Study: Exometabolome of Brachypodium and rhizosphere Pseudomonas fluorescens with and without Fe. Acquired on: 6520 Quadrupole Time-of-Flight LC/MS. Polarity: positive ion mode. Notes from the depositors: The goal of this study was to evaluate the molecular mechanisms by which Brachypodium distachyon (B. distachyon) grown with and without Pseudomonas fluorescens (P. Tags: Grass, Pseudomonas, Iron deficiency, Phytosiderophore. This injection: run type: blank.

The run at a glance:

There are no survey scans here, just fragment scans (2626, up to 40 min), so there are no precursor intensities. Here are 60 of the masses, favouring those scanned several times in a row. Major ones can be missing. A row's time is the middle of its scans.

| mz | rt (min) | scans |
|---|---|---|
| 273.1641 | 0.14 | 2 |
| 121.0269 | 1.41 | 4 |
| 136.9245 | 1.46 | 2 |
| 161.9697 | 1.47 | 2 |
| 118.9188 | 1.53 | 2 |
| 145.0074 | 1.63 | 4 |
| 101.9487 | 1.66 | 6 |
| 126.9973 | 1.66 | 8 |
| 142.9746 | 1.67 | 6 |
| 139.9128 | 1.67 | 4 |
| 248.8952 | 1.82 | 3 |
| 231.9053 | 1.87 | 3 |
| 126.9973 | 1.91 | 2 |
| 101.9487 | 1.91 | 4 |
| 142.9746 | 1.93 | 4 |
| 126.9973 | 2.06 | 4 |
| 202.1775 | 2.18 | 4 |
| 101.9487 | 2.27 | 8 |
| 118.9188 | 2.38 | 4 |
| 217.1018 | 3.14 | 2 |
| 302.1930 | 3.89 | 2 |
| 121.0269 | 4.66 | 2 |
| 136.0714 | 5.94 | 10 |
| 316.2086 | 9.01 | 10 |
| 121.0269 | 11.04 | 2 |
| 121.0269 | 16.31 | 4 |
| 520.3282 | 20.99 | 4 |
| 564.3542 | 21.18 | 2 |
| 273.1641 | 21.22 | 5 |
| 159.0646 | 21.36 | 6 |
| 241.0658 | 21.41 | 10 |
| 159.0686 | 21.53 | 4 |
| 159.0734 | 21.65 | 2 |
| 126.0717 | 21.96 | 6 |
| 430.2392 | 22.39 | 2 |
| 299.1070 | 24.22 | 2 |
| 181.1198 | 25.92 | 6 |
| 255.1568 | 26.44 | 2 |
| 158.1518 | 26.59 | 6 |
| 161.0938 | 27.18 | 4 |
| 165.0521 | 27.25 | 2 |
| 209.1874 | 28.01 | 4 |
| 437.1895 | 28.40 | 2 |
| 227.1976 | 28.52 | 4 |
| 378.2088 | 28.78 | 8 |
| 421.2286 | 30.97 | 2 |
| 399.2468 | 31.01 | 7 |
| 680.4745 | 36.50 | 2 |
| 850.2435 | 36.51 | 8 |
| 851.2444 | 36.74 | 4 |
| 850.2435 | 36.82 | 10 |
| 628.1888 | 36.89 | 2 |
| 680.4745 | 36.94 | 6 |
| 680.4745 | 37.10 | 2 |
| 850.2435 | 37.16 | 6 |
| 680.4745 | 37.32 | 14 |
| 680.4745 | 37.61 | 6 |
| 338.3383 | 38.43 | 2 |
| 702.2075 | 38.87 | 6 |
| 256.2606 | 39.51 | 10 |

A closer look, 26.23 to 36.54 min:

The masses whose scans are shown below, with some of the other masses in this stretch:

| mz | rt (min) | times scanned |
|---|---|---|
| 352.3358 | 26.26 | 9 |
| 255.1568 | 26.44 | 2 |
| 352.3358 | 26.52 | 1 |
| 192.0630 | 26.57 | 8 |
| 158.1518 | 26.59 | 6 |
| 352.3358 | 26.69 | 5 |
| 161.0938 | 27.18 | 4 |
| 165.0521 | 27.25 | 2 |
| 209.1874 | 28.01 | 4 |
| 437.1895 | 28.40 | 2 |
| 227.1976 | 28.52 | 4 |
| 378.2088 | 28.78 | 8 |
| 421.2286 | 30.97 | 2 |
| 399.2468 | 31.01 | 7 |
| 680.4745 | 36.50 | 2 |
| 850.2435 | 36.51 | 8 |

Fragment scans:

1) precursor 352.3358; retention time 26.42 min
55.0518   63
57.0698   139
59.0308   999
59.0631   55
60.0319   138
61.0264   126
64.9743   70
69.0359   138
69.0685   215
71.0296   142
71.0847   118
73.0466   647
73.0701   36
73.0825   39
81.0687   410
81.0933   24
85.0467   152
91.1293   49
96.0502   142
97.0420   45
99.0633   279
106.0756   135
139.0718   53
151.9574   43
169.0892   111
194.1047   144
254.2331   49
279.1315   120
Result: Low-mass fragments fit 81.0687 C6H9+, 71.0847 C5H11+, 69.0685 C5H9+, 57.0698 C4H9+.

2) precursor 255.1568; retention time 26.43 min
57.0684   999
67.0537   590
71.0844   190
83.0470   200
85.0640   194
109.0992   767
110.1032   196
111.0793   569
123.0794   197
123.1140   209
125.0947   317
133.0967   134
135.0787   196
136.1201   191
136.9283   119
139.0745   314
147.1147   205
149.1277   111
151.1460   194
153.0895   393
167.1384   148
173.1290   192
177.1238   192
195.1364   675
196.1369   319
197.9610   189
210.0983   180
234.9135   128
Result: Ion C14H23O4+, likely [M+H]+ of C14H22O4; structure open.
Fragment ions: m/z 195.1364 C12H19O2+ (C2H4O2 lost); m/z 153.0895 C9H13O2+; m/z 151.1460 C11H19+; m/z 147.1147 C11H15+; m/z 139.0745 C8H11O2+; m/z 135.0787 C9H11O+; m/z 125.0947 C8H13O+; m/z 123.0794 C8H11O+; m/z 111.0793 C7H11O+; m/z 109.0992 C8H13+; m/z 85.0640 C5H9O+; m/z 71.0844 C5H11+; m/z 67.0537 C5H7+; m/z 57.0684 C4H9+

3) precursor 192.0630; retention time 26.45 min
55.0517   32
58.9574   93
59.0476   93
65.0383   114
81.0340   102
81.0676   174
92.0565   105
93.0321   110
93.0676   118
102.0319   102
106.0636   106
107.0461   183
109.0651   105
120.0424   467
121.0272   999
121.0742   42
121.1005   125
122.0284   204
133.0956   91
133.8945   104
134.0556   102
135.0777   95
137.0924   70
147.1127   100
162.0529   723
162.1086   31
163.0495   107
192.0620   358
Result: Ion C10H10NO3+, likely [M+H]+ of C10H9NO3; structure open. A better scan would help confirm this.
Fragment ions: m/z 192.0620 C10H10NO3+ (precursor); m/z 162.0529 C9H8NO2+ (CH2O lost); m/z 121.0272 C7H5O2+ (C3H5NO lost); m/z 120.0424 C7H6NO+ (C3H4O2 lost); m/z 106.0636 C7H8N+ (C3H2O3 lost); m/z 102.0319 C7H4N+ (C3H6O3 lost); m/z 93.0321 C6H5O+ (C4H5NO2 lost); m/z 65.0383 C5H5+

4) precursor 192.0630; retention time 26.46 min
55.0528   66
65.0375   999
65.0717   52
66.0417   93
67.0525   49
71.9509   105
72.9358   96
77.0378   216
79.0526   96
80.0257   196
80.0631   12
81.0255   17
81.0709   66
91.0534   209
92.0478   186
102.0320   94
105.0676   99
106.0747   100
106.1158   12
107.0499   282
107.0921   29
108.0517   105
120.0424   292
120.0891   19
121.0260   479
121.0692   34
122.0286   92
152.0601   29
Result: Ion C10H10NO3+, likely [M+H]+ of C10H9NO3; structure open.
Fragment ions: m/z 120.0424 C7H6NO+ (C3H4O2 lost); m/z 102.0320 C7H4N+ (C3H6O3 lost); m/z 92.0478 C6H6N+; m/z 91.0534 C7H7+; m/z 80.0257 C5H4O+•; m/z 79.0526 C6H7+; m/z 77.0378 C6H5+; m/z 65.0375 C5H5+; m/z 55.0528 C4H7+

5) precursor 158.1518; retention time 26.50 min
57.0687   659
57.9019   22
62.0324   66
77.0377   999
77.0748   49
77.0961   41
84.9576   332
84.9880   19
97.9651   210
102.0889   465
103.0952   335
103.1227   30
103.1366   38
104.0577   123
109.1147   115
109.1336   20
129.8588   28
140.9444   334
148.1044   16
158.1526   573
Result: Tentative composition C9H20NO+. A better scan would help confirm this.

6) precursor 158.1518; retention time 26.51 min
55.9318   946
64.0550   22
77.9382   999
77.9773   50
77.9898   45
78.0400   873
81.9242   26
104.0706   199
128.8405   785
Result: Tentative composition C9H20NO+. A better scan would help confirm this. Some main peaks are unassigned, so the spectrum may be mixed.

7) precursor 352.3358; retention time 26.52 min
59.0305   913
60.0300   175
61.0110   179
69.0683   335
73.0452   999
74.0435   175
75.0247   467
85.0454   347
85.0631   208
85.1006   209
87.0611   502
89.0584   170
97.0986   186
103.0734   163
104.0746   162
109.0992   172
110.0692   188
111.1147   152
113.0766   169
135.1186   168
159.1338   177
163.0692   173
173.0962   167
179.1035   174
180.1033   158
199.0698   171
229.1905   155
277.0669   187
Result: Low-mass fragments fit 89.0584 C4H9O2+, 85.1006 C6H13+, 69.0683 C5H9+. Commonly read as 89.0584 (polyethylene glycol unit), though other structures fit.

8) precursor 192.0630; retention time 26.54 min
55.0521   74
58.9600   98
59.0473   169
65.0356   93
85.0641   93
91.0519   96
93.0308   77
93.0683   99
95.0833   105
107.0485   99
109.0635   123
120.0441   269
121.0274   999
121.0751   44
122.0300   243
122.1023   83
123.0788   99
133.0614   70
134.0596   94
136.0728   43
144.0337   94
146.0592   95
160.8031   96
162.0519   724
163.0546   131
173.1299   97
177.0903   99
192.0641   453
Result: Tentative composition C10H10NO3+.
Fragment ions: m/z 192.0641 C10H10NO3+ (precursor); m/z 146.0592 C9H8NO+ (CH2O2 lost); m/z 134.0596 C8H8NO+ (C2H2O2 lost); m/z 121.0274 C7H5O2+ (C3H5NO lost); m/z 120.0441 C7H6NO+ (C3H4O2 lost); m/z 109.0635 C7H9O+ (C3HNO2 lost); m/z 107.0485 C7H7O+ (C3H3NO2 lost); m/z 93.0683 C7H9+ (C3HNO3 lost)

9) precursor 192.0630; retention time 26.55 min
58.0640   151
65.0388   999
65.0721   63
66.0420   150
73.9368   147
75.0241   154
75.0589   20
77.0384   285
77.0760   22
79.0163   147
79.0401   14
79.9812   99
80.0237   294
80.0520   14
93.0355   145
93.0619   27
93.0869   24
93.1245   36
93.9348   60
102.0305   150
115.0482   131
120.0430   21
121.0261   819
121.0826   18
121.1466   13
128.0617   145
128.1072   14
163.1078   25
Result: Tentative composition C10H10NO3+. A better scan would help confirm this.

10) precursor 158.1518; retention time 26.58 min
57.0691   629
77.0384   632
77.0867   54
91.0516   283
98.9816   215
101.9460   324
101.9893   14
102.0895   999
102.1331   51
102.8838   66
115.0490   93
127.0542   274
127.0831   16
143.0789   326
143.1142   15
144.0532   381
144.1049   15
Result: Ion formula C9H20NO+; adduct and structure open. A better scan would help confirm this.

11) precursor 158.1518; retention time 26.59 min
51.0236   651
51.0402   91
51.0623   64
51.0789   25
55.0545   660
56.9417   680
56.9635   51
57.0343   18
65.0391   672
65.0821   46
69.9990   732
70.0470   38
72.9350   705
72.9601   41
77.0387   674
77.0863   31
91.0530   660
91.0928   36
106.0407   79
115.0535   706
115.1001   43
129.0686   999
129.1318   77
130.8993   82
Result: Tentative composition C9H20NO+. A better scan would help confirm this. Some main peaks are unassigned, so the spectrum may be mixed.

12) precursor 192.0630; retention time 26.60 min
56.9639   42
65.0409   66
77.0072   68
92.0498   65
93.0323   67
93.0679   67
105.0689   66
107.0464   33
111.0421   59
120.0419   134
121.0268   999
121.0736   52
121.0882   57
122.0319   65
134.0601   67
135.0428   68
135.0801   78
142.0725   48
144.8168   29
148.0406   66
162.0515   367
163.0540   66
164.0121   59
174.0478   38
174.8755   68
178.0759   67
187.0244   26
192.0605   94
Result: Tentative composition C10H10NO3+.
Fragment ions: m/z 135.0428 C8H7O2+ (C2H3NO lost); m/z 121.0268 C7H5O2+ (C3H5NO lost); m/z 111.0421 C6H7O2+ (C4H3NO lost); m/z 105.0689 C8H9+ (C2HNO3 lost); m/z 93.0323 C6H5O+ (C4H5NO2 lost); m/z 92.0498 C6H6N+

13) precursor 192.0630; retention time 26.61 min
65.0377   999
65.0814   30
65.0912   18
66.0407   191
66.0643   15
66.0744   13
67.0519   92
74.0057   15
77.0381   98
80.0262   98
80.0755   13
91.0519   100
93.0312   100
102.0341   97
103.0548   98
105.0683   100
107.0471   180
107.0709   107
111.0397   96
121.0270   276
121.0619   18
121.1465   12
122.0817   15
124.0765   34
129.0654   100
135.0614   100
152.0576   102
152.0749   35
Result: Tentative composition C10H10NO3+. A better scan would help confirm this.
Fragment ions: m/z 121.0270 C7H5O2+ (C3H5NO lost); m/z 105.0683 C8H9+ (C2HNO3 lost); m/z 77.0381 C6H5+; m/z 65.0377 C5H5+

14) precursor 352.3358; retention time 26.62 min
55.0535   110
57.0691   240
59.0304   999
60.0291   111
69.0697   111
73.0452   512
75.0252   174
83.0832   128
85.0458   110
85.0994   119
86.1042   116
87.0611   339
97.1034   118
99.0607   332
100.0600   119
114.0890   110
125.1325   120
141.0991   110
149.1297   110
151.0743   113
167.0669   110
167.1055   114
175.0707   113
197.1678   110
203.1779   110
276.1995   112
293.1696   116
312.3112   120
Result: Low-mass fragments fit 125.1325 C9H17+, 69.0697 C5H9+, 57.0691 C4H9+, 55.0535 C4H7+.

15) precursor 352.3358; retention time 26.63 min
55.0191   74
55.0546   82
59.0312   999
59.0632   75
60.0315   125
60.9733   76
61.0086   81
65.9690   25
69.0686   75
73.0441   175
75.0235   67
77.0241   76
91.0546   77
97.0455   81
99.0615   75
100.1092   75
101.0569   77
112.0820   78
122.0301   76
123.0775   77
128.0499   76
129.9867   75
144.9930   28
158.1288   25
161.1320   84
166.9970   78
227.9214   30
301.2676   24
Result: Low-mass fragments fit 69.0686 C5H9+, 55.0546 C4H7+.

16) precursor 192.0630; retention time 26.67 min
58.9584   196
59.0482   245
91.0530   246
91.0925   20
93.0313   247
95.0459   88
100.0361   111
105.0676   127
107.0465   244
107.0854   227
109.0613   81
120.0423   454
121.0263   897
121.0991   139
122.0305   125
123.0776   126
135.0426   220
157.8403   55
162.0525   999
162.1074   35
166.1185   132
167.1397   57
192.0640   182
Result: Tentative composition C10H10NO3+. A better scan would help confirm this. Some main peaks are unassigned, so the spectrum may be mixed.

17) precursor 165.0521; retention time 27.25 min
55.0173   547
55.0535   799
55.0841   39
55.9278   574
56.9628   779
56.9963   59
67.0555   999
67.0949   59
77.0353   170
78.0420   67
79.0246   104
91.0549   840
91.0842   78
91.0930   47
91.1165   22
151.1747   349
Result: Low-mass fragments fit 56.9963 C2HO2+, 55.0535 C4H7+, 55.0173 C3H3O+.

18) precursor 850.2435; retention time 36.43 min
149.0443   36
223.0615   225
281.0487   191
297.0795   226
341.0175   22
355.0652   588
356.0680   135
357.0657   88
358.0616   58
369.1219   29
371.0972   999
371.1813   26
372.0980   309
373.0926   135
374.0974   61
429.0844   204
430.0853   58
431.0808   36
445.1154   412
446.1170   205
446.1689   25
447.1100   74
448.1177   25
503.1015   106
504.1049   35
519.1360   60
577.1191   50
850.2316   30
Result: Likely siloxane background ion. A better scan would help confirm this.

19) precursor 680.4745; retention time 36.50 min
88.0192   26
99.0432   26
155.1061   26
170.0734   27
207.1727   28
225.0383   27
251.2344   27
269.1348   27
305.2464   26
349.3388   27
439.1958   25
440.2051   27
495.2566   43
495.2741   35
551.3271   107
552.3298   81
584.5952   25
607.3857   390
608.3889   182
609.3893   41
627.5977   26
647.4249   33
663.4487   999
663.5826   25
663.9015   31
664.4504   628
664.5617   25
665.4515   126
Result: Tentative composition C42H67NO4P+. This ion alone may not settle the call.
Fragment ions: m/z 663.4487 C42H64O4P+ (NH3 lost); m/z 607.3857 C38H56O4P+ (C4H11N lost); m/z 551.3271 C34H48O4P+

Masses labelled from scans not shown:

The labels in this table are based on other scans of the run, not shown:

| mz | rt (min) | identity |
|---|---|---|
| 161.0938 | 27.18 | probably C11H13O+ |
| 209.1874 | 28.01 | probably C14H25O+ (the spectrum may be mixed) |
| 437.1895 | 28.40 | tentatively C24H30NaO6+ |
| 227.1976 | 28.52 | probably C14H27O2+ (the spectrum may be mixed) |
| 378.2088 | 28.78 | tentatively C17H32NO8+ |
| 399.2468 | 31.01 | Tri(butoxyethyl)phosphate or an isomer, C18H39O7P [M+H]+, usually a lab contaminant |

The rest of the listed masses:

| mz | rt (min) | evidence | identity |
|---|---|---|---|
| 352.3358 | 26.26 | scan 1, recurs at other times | unknown (perhaps background, or a peak's tail) |
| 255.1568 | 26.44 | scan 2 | probably C14H22O4 [M+H]+ |
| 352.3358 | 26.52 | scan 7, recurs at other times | unknown (perhaps background, or a peak's tail) |
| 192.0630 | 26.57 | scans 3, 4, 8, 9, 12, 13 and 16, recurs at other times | probably C10H9NO3 [M+H]+ (perhaps background, or a peak's tail) |
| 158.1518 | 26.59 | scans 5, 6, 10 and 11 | tentatively C9H20NO+ |
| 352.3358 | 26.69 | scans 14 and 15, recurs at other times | unknown (perhaps background, or a peak's tail) |
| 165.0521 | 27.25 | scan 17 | unknown |
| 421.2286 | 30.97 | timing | probably [M+Na]+ of the molecule that gives 399.2468 (Tri(butoxyethyl)phosphate or an isomer), usually a lab contaminant |
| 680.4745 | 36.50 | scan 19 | tentatively C42H67NO4P+ |
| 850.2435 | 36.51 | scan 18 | probably a siloxane background ion |

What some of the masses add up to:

- At 31.01 min, 2 masses probably come from one molecule, Tri(butoxyethyl)phosphate or an isomer (C18H39O7P), usually a lab contaminant: 399.2468 [M+H]+ and 421.2286 [M+Na]+.